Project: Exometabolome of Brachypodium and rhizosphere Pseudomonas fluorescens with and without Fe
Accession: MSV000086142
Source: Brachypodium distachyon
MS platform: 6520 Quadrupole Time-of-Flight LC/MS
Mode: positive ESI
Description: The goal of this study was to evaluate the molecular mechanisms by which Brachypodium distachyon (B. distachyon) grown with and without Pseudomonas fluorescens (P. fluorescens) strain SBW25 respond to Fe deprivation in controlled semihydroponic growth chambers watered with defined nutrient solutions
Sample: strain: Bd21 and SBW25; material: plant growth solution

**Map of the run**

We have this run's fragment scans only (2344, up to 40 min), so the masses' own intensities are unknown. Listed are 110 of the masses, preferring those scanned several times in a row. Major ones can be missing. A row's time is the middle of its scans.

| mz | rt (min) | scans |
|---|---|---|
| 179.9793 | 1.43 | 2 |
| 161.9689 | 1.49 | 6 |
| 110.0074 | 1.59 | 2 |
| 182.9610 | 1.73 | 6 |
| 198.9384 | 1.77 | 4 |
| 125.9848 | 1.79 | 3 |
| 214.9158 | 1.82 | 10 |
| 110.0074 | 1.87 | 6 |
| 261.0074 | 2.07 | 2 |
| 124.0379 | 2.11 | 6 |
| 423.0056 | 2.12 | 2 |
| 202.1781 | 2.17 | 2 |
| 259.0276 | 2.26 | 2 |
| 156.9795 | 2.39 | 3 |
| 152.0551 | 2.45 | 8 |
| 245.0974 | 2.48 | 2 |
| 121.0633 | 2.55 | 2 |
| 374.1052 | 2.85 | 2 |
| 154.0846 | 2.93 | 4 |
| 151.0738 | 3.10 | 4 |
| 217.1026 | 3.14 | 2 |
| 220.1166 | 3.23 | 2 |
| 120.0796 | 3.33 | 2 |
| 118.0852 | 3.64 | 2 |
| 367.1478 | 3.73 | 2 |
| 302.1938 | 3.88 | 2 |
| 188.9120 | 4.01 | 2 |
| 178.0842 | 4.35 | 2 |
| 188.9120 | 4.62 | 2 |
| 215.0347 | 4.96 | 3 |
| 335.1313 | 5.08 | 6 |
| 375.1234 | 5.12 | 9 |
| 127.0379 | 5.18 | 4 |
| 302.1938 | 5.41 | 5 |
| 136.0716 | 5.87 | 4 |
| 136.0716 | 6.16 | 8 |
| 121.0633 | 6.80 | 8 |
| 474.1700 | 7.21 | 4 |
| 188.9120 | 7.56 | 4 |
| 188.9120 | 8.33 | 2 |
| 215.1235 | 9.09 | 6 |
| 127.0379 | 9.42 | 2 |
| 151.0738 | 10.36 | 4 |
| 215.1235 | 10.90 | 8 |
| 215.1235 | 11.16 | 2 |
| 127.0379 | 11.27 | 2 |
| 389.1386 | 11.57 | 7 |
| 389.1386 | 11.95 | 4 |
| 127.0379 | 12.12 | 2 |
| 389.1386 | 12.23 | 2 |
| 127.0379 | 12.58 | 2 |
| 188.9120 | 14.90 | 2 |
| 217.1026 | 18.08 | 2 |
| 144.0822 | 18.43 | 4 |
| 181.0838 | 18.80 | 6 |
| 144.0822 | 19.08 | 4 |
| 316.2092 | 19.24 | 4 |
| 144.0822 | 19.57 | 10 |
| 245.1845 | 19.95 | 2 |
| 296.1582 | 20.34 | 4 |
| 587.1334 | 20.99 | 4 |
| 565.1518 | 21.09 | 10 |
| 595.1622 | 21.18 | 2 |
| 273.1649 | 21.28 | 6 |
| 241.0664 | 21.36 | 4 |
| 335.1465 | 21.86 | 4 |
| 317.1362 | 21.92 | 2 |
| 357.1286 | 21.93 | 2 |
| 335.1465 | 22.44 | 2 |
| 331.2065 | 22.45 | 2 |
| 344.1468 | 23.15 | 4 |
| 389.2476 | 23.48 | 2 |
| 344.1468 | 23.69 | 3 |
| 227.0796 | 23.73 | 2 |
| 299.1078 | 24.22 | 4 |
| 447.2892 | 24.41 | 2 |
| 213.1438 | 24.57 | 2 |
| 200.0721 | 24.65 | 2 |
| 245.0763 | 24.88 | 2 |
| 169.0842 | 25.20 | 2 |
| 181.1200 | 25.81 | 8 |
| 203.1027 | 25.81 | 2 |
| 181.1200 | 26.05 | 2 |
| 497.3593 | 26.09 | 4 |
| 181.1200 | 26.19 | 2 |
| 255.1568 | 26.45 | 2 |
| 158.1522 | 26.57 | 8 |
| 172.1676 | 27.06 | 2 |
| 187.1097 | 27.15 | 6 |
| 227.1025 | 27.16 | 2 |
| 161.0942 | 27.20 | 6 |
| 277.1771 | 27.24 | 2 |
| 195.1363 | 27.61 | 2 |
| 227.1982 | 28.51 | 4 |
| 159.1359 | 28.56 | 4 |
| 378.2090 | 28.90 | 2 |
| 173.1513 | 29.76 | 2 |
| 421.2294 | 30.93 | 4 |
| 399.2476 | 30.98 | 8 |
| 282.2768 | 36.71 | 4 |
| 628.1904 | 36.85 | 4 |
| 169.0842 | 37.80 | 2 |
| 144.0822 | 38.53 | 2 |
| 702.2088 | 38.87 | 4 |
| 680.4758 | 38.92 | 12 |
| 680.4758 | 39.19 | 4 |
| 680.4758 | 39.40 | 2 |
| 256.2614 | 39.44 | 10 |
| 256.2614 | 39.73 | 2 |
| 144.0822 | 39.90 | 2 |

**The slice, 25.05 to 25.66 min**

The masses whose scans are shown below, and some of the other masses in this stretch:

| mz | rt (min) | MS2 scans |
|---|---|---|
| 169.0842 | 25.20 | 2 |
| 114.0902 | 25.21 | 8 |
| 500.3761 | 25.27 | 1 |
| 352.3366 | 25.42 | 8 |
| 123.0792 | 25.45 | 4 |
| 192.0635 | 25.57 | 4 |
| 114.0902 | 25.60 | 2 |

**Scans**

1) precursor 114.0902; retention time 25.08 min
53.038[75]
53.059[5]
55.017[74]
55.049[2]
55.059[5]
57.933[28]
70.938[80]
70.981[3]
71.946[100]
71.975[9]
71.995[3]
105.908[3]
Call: Ion formula C6H12NO+; adduct and structure open. Much of the strong signal is not assigned to this ion.

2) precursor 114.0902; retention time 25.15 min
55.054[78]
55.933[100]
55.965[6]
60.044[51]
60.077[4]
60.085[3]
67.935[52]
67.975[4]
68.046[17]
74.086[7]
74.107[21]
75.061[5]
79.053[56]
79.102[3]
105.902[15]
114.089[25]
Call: Likely formula C6H11NO ([M+H]+, ion C6H12NO+).

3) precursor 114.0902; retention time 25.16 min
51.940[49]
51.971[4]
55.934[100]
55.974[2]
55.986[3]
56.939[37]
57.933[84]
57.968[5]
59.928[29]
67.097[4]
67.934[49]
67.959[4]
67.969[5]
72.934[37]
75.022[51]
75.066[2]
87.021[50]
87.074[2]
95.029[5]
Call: Ion formula probably C6H12NO+. Much of the strong signal is not assigned to this ion.

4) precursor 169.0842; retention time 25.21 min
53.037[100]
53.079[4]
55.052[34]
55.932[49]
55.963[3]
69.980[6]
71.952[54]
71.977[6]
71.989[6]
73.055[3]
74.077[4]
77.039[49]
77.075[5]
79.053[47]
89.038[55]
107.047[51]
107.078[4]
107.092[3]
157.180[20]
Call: Likely formula C9H12O3 ([M+H]+, ion C9H13O3+).
Peak assignments:
  53.037: C4H5+
  79.053: C6H7+ (C3H6O3 lost)
  89.038: C7H5+
  107.047: C7H7O+ (C2H6O2 lost)
Possible structures for C9H12O3 [M+H]+ (probability):
  4-(2-hydroxyethoxy)-4-methylcyclohexa-2,5-dien-1-one, CC1(OCCO)C=CC(=O)C=C1 (8%)
  Lathyroxin B, OCC(O)Cc1ccc(O)cc1 (4%)
  other (88%)

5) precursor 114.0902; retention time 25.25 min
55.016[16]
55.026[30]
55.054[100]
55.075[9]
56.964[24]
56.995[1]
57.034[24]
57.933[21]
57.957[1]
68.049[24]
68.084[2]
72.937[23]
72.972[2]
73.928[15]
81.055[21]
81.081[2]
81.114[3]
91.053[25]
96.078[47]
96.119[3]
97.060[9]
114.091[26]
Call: Likely formula C6H11NO ([M+H]+, ion C6H12NO+).

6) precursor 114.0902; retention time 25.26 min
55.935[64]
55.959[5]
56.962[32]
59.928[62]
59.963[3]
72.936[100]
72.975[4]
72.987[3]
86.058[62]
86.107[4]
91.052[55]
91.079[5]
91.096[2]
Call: Reads as inorganic or metal-containing ion.

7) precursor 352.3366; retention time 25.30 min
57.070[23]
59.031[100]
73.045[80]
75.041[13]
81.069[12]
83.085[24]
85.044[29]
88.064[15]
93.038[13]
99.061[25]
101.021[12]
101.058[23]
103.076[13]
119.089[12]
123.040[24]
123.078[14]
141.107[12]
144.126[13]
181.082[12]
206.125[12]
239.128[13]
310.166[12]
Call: Fragments with one fitting formula: 83.085 C6H11+, 81.069 C6H9+, 57.070 C4H9+. No confident formula. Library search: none.

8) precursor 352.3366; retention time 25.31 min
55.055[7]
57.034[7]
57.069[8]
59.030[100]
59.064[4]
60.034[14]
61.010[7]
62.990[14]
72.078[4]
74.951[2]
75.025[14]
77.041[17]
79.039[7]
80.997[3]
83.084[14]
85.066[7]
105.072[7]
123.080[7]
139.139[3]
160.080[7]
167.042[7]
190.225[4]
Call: Fragments with one fitting formula: 123.080 C8H11O+, 79.039 C2H7O3+, 57.069 C4H9+, 55.055 C4H7+. No confident formula. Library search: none.

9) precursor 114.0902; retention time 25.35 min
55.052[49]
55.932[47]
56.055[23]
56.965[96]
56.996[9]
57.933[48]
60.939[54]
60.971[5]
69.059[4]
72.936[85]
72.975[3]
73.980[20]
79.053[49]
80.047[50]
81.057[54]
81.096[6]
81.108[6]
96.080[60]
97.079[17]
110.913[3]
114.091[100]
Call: Likely formula C6H11NO ([M+H]+, ion C6H12NO+). Much of the strong signal is not assigned to this ion.

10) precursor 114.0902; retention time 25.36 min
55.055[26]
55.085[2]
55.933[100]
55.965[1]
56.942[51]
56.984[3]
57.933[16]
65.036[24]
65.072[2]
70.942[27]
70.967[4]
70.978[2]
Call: Reads as inorganic or metal-containing ion.

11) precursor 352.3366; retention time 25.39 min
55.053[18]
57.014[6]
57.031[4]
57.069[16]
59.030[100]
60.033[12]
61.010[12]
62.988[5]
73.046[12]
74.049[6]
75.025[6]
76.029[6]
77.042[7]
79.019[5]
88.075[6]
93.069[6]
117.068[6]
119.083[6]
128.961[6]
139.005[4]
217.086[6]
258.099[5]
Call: Fragments with one fitting formula: 93.069 C7H9+, 88.075 C4H10NO+, 57.069 C4H9+, 55.053 C4H7+. No confident formula. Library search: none.

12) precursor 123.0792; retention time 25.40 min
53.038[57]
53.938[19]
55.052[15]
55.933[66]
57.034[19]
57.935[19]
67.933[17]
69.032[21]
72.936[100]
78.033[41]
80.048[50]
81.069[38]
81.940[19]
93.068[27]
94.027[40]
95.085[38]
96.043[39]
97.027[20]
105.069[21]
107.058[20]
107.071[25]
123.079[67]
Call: Ion formula probably C8H11O+. Much of the strong signal is not assigned to this ion.

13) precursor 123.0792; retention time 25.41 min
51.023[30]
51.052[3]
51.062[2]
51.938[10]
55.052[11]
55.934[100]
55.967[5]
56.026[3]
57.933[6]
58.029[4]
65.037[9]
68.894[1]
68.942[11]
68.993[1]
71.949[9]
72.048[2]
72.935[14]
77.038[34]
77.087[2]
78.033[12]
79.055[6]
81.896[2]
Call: Ion formula probably C8H11O+. This scan alone may not settle the call. Much of the strong signal is not assigned to this ion.

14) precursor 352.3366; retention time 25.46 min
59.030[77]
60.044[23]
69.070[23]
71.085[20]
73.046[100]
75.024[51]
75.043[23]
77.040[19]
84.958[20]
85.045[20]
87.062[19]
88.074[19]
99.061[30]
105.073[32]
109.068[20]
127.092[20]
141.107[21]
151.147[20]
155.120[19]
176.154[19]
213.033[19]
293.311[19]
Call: Fragments with one fitting formula: 151.147 C11H19+, 88.074 C4H10NO+, 75.043 C3H7O2+, 71.085 C5H11+, 69.070 C5H9+, 60.044 C2H6NO+. No confident formula. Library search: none.

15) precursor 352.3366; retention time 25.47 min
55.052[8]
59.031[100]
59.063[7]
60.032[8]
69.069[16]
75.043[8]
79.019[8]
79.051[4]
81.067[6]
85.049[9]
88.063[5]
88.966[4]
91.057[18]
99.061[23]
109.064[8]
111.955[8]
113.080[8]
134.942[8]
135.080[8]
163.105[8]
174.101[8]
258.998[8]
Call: Fragments with one fitting formula: 135.080 C9H11O+, 113.080 C4H9N4+, 109.064 C7H9O+, 75.043 C3H7O2+, 69.069 C5H9+. No confident formula. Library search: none.

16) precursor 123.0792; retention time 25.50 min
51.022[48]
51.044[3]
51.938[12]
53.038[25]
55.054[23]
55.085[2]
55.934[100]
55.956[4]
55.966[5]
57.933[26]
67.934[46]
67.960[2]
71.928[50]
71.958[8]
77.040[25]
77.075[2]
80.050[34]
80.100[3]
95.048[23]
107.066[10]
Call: Likely formula C8H10O ([M+H]+, ion C8H11O+). Much of the strong signal is not assigned to this ion.

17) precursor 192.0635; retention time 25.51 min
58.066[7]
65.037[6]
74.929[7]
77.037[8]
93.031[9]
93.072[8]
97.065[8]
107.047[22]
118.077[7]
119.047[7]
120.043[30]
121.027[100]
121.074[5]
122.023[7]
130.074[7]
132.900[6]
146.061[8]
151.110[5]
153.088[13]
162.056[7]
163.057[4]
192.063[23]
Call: Ion formula probably C10H10NO3+.
Peak assignments:
  65.037: C5H5+
  77.037: C6H5+
  107.047: C7H7O+ (C3H3NO2 lost)
  119.047: C8H7O+ (C2H3NO2 lost)
  120.043: C7H6NO+ (C3H4O2 lost)
  121.027: C7H5O2+ (C3H5NO lost)
  122.023: C6H4NO2+ (C4H6O lost)
  192.063: precursor

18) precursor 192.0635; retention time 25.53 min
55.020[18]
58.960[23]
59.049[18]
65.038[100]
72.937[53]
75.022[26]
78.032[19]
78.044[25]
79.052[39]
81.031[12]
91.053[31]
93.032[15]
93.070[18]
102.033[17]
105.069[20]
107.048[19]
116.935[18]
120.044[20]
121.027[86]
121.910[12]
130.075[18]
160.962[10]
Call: Likely formula C10H9NO3 ([M+H]+, ion C10H10NO3+).
Peak assignments:
  65.038: C5H5+
  91.053: C7H7+
  93.032: C6H5O+ (C4H5NO2 lost)
  93.070: C7H9+ (C3HNO3 lost)
  102.033: C7H4N+ (C3H6O3 lost)
  105.069: C8H9+ (C2HNO3 lost)
  107.048: C7H7O+ (C3H3NO2 lost)
  120.044: C7H6NO+ (C3H4O2 lost)
  121.027: C7H5O2+ (C3H5NO lost)

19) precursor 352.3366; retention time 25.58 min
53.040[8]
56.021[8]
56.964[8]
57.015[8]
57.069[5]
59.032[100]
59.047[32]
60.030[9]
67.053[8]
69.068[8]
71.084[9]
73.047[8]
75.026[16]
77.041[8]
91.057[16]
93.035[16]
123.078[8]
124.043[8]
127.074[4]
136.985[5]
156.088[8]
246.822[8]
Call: Fragments with one fitting formula: 71.084 C5H11+, 67.053 C5H7+, 57.069 C4H9+. No confident formula. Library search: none.

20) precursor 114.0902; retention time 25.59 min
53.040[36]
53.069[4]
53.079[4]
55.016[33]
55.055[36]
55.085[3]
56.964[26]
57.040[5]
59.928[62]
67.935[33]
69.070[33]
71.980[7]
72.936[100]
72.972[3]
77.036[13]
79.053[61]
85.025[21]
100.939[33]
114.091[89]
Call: Ion formula C6H12NO+; adduct and structure open. Much of the strong signal is not assigned to this ion.

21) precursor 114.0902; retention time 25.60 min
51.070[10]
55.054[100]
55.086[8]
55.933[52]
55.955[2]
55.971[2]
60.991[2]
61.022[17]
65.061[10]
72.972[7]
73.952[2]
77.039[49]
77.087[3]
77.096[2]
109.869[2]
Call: Ion formula probably C6H12NO+. Much of the strong signal is not assigned to this ion.

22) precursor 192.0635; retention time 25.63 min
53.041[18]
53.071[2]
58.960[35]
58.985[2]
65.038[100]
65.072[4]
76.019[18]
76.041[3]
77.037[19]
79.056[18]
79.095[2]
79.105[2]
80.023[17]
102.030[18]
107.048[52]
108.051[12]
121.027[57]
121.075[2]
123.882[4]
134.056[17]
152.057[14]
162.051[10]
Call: Ion formula C10H10NO3+; adduct and structure open.
Peak assignments:
  65.038: C5H5+
  77.037: C6H5+
  107.048: C7H7O+ (C3H3NO2 lost)
  121.027: C7H5O2+ (C3H5NO lost)

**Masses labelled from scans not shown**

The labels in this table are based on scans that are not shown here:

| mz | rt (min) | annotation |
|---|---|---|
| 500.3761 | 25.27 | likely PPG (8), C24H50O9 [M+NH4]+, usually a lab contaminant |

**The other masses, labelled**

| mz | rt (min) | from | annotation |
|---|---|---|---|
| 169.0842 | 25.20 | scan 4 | probably C9H12O3 [M+H]+ |
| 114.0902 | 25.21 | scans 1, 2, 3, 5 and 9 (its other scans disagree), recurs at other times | probably C6H11NO [M+H]+ (perhaps background, or a peak's tail) |
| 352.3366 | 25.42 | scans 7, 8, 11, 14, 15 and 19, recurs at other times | no label (perhaps background, or a peak's tail) |
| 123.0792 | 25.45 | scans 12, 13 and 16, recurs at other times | probably C8H10O [M+H]+ (the spectrum may be mixed) (perhaps background, or a peak's tail) |
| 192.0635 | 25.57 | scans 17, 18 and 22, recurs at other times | probably C10H9NO3 [M+H]+ (perhaps background, or a peak's tail) |
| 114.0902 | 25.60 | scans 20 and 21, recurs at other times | probably C6H12NO+ (the spectrum may be mixed) (perhaps background, or a peak's tail) |